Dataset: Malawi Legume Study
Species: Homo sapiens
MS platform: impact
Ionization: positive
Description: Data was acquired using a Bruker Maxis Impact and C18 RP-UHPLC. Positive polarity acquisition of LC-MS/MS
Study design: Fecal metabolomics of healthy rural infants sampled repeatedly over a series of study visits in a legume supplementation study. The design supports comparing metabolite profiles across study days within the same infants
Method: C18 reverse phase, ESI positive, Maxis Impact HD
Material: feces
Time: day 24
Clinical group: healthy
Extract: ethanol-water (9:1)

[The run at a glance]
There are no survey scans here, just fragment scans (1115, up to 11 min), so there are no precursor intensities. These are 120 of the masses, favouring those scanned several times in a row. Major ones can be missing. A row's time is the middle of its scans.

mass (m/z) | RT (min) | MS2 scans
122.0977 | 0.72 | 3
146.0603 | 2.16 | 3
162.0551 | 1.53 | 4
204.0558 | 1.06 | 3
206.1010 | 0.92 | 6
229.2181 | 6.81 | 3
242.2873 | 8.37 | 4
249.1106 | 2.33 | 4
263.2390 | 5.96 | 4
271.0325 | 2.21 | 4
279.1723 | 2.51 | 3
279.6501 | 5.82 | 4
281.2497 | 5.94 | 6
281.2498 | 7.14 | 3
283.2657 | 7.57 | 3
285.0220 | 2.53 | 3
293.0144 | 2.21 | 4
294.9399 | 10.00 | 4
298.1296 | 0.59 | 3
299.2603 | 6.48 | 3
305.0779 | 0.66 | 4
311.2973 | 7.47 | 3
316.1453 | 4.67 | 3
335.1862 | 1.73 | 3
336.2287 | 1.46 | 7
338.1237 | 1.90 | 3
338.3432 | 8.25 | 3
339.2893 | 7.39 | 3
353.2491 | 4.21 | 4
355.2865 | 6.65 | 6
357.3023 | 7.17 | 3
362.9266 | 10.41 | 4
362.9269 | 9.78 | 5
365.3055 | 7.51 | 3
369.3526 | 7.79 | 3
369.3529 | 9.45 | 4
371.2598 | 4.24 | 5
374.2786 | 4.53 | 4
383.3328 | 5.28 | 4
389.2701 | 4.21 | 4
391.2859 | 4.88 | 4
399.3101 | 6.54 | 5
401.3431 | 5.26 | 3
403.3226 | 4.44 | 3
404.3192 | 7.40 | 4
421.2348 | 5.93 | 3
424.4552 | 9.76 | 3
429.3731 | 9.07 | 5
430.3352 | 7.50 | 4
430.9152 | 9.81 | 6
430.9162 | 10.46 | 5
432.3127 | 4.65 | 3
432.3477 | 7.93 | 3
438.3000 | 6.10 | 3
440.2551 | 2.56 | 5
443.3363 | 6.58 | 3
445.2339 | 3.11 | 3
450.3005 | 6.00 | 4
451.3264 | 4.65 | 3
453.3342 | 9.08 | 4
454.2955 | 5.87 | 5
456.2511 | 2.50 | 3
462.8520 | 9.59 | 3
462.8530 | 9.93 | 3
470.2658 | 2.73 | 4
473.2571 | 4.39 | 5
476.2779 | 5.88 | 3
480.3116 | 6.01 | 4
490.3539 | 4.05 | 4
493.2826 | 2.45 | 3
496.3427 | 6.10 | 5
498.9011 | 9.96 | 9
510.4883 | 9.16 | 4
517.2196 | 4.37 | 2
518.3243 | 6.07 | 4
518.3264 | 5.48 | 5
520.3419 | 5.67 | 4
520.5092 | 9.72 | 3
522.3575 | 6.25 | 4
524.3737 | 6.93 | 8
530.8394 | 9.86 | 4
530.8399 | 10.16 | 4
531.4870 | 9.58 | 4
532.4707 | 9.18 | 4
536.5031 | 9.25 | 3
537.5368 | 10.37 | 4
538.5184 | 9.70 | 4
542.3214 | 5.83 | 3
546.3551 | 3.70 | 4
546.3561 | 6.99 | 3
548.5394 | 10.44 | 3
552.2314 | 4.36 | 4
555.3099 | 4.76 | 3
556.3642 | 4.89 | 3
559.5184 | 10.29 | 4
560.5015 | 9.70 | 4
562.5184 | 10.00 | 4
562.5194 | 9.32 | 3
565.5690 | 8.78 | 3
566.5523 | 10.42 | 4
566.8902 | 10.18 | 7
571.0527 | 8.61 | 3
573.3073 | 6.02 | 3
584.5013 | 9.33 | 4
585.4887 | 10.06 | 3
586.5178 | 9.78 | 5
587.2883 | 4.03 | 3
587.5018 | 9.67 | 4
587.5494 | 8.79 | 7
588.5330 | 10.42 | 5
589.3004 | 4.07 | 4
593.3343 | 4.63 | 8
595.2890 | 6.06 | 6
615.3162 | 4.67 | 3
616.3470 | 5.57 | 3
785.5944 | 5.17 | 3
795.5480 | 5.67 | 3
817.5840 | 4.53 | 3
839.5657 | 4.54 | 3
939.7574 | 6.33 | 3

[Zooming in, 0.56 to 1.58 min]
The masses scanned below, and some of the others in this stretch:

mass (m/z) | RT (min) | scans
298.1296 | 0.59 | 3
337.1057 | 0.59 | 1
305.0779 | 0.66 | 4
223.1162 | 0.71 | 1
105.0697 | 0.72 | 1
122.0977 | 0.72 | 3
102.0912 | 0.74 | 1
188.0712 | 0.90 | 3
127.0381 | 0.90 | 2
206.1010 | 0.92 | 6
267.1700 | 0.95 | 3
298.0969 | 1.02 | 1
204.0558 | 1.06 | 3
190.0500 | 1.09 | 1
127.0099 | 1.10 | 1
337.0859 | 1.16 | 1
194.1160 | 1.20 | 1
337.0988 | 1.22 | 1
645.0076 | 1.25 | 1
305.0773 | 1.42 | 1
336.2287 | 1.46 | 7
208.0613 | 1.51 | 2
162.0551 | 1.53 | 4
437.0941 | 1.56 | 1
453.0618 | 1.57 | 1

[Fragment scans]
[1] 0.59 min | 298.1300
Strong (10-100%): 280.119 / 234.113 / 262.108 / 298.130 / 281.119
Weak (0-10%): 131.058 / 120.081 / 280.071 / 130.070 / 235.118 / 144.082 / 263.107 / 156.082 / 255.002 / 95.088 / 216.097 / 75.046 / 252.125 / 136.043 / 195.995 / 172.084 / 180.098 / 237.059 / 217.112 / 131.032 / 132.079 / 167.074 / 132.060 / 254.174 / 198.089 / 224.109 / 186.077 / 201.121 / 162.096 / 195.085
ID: Ion C14H20NO6+, likely [M+H]+ of C14H19NO6; structure open. Confidence 0.92. Class: Carboxylic acids and derivatives.
Ranked candidates for C14H19NO6 [M+H]+: O=C(O)C(Cc1ccccc1)NCC1(O)OCC(O)C1O (24%) | O=C(O)C(Cc1ccccc1)NCC(=O)C(O)C(O)CO (19%) | something else (57%)
Assigned peaks: 120.081 C8H10N+ | 144.082 C10H10N+ | 156.082 C11H10N+ | 234.113 C13H16NO3+ (loss of CH2O2 + H2O) | 262.108 C14H16NO4+ (loss of 2 H2O) | 280.119 C14H18NO5+ (loss of H2O) | 298.130 C14H20NO6+ precursor

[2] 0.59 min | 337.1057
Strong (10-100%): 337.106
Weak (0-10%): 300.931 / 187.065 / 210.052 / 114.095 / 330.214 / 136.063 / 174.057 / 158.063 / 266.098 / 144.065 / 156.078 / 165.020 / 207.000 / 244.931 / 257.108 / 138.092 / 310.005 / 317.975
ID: Best ion formula, uncertain: C18H18NaO5+. This ion alone may not settle the call.

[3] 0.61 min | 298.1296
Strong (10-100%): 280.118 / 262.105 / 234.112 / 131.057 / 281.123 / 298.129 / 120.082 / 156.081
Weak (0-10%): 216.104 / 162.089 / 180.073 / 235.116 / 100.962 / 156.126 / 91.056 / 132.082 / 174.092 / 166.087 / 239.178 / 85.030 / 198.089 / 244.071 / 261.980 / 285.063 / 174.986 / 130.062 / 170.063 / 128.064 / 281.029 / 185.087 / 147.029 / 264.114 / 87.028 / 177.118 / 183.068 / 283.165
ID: Ion C14H20NO6+, likely [M+H]+ of C14H19NO6; structure open. Confidence 0.93.
Ranked candidates for C14H19NO6 [M+H]+: O=C(O)C(Cc1ccccc1)NCC1(O)OCC(O)C1O (24%) | O=C(O)C(Cc1ccccc1)NCC(=O)C(O)C(O)CO (19%) | something else (57%)
Assigned peaks: 85.030 C4H5O2+ | 91.056 C7H7+ | 132.082 C9H10N+ | 156.081 C11H10N+ | 166.087 C9H12NO2+ | 174.092 C11H12NO+ | 216.104 C13H14NO2+ | 234.112 C13H16NO3+ (loss of CH2O2 + H2O) | 280.118 C14H18NO5+ (loss of H2O) | 298.129 C14H20NO6+ precursor

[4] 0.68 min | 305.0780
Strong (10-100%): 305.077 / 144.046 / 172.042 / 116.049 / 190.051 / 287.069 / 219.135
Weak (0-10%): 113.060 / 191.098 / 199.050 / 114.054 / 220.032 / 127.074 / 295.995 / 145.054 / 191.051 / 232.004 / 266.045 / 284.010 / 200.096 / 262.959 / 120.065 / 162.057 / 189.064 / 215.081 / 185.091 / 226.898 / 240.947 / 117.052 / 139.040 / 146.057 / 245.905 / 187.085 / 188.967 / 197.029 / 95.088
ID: Best ion formula, uncertain: C14H13N2O6+.

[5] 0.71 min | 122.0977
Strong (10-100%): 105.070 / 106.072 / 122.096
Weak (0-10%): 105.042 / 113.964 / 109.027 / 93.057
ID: Ion formula C8H12N+; adduct and structure open. Confidence 1.00. Class: Benzene and substituted derivatives.
Assigned peaks: 105.070 C8H9+ (loss of NH3) | 122.096 C8H12N+ precursor

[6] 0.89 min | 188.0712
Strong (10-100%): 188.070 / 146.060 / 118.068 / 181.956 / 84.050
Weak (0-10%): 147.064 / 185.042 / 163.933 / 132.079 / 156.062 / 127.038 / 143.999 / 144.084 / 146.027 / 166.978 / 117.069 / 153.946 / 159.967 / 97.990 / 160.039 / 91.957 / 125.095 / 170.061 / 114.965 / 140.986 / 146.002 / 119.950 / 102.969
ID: Ion formula C11H10NO2+; adduct and structure open.

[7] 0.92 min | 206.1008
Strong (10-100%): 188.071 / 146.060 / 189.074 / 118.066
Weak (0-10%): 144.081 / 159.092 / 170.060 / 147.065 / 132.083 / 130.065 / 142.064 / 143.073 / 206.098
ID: Fragments with one fitting formula: 144.081 C10H10N+, 118.066 C8H8N+.

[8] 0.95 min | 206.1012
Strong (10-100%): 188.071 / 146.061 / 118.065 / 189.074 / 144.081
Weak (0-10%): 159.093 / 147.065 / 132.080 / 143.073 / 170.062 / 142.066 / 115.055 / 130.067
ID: Fragments with one fitting formula: 144.081 C10H10N+, 118.065 C8H8N+.

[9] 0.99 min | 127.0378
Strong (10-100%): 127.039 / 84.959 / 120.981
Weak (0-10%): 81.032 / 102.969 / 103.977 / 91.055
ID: Likely inorganic or metal-containing ion. Confidence 0.80.

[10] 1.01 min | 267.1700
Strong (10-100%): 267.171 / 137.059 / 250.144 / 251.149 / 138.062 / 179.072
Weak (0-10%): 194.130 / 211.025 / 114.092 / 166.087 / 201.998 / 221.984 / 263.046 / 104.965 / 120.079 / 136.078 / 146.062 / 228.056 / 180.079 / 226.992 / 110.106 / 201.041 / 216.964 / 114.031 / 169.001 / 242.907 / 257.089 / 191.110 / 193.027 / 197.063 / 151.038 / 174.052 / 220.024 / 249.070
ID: Tentatively COc1cc(CCC(=O)NCCCCN)ccc1O (C14H22N2O3, [M+H]+). Confidence 0.63. Class: Phenols.
Ranked candidates for C14H22N2O3 [M+H]+: COc1cc(CCC(=O)NCCCCN)ccc1O (63%) | something else (37%)
Assigned peaks: 114.092 C6H12NO+ | 137.059 C8H9O2+ | 166.087 C9H12NO2+ | 179.072 C10H11O3+ (loss of C4H12N2) | 250.144 C14H20NO3+ (loss of NH3) | 267.171 C14H23N2O3+ precursor

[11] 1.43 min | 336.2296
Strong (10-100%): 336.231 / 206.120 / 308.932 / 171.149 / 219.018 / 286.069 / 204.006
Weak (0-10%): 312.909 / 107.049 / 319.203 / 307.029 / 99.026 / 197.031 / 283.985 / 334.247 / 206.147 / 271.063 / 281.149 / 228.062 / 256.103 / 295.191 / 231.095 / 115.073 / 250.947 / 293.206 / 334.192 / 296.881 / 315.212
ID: Ion formula C18H30N3O3+; adduct and structure open. A better scan would help confirm this.

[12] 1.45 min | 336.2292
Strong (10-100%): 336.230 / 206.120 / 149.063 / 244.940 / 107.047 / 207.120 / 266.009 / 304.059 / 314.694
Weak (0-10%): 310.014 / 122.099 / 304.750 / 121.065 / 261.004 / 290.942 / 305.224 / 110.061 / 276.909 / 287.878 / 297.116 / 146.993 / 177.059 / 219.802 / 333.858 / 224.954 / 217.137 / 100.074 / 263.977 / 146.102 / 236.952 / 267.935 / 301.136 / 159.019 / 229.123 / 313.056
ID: Ion formula C18H30N3O3+; adduct and structure open. A better scan would help confirm this. Much of the strong signal is not assigned to this ion.

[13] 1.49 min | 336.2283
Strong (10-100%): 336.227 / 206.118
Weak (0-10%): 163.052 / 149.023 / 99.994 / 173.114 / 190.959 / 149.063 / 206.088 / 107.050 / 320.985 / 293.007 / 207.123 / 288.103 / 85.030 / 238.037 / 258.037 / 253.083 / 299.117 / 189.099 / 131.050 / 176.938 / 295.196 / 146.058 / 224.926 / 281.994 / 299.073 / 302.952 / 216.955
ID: Ion C18H30N3O3+, likely [M+H]+ of C18H29N3O3; structure open. A better scan would help confirm this. Confidence 0.92.
Ranked candidates for C18H29N3O3 [M+H]+: CC(=O)NCCCCNCCCNC(=O)CCc1ccc(O)cc1 (in silico) (20%) | something else (80%)
Assigned peaks: 107.050 C7H7O+ | 131.050 C9H7O+ | 149.023 C8H5O3+ | 163.052 C8H7N2O2+ | 206.118 C12H16NO2+ | 336.227 C18H30N3O3+ precursor

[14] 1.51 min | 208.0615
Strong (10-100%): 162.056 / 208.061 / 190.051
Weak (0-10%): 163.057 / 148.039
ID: Ion C10H10NO4+, likely [M+H]+ of C10H9NO4; structure open. Confidence 0.98.
Ranked candidates for C10H9NO4 [M+H]+: 2-(6-hydroxy-2-oxo-1,3-dihydroindol-3-yl)acetic acid, O=C(O)CC1C(=O)Nc2cc(O)ccc21 (8%) | 2-(7-hydroxy-2-oxo-1,3-dihydroindol-3-yl)acetic acid, O=C(O)CC1C(=O)Nc2c(O)cccc21 (7%) | 2-(5-hydroxy-2-oxo-1,3-dihydroindol-3-yl)acetic acid, O=C(O)CC1C(=O)Nc2ccc(O)cc21 (in silico) (5%) | something else (80%)
Assigned peaks: 162.056 C9H8NO2+ (loss of CH2O2) | 190.051 C10H8NO3+ (loss of H2O) | 208.061 C10H10NO4+ precursor

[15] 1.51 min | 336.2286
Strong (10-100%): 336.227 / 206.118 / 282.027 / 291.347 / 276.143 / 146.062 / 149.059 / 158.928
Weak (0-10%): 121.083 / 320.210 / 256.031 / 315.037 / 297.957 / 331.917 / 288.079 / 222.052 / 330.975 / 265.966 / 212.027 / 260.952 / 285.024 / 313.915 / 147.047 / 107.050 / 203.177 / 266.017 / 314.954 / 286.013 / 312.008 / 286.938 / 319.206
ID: Ion formula C18H30N3O3+; adduct and structure open. A better scan would help confirm this.

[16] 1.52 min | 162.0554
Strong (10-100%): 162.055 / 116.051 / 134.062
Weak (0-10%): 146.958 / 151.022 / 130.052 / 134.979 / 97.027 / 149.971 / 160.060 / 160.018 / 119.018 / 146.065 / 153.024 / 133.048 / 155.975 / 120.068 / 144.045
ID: Ion formula C9H8NO2+; adduct and structure open. May be an in-source fragment.

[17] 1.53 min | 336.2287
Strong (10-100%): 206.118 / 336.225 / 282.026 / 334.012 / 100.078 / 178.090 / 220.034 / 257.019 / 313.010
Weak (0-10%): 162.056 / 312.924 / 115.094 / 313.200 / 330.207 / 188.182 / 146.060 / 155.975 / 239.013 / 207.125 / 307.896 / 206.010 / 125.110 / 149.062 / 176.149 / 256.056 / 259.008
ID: Ion C18H30N3O3+, likely [M+H]+ of C18H29N3O3; structure open. Confidence 0.92. Class: Phenols. A better scan would help confirm this.
Ranked candidates for C18H29N3O3 [M+H]+: CC(=O)NCCCCNCCCNC(=O)CCc1ccc(O)cc1 (in silico) (20%) | something else (80%)
Assigned peaks: 146.060 C9H8NO+ | 162.056 C9H8NO2+ | 206.118 C12H16NO2+ | 336.225 C18H30N3O3+ precursor

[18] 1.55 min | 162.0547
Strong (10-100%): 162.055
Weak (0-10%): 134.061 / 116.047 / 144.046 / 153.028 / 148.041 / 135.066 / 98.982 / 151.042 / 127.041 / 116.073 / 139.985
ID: Ion formula C9H8NO2+; adduct and structure open. May be an in-source fragment.

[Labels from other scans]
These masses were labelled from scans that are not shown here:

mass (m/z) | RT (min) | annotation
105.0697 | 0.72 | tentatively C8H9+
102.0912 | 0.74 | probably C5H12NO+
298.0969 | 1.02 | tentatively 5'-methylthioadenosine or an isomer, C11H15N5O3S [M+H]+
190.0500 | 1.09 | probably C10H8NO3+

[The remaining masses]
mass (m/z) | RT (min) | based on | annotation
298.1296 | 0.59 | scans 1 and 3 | probably C14H19NO6 [M+H]+
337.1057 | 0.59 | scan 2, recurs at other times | tentatively C18H18NaO5+ (perhaps background, or a peak's tail)
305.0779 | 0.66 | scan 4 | tentatively C14H13N2O6+
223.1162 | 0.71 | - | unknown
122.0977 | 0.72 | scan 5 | C8H12N+
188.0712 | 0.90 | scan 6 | probably C11H10NO2+
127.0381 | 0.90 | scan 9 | probably an inorganic or metal-containing ion
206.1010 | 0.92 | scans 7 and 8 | unknown
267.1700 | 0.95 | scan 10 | tentatively COc1cc(CCC(=O)NCCCCN)ccc1O, C14H22N2O3 [M+H]+
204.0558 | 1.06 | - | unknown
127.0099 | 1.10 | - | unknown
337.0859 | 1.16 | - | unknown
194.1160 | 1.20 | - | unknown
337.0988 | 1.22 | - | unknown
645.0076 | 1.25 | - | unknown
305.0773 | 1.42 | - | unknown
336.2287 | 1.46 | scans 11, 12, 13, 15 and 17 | probably C18H29N3O3 [M+H]+
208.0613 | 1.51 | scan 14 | probably C10H9NO4 [M+H]+
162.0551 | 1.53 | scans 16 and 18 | probably C9H8NO2+
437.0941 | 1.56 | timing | probably [2M+Na]+ of the molecule that gives 208.0613 (C10H9NO4)
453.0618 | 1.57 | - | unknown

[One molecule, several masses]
- At 1.51 min, 2 masses probably come from one molecule, C10H9NO4: 208.0613 [M+H]+ and 437.0941 [2M+Na]+.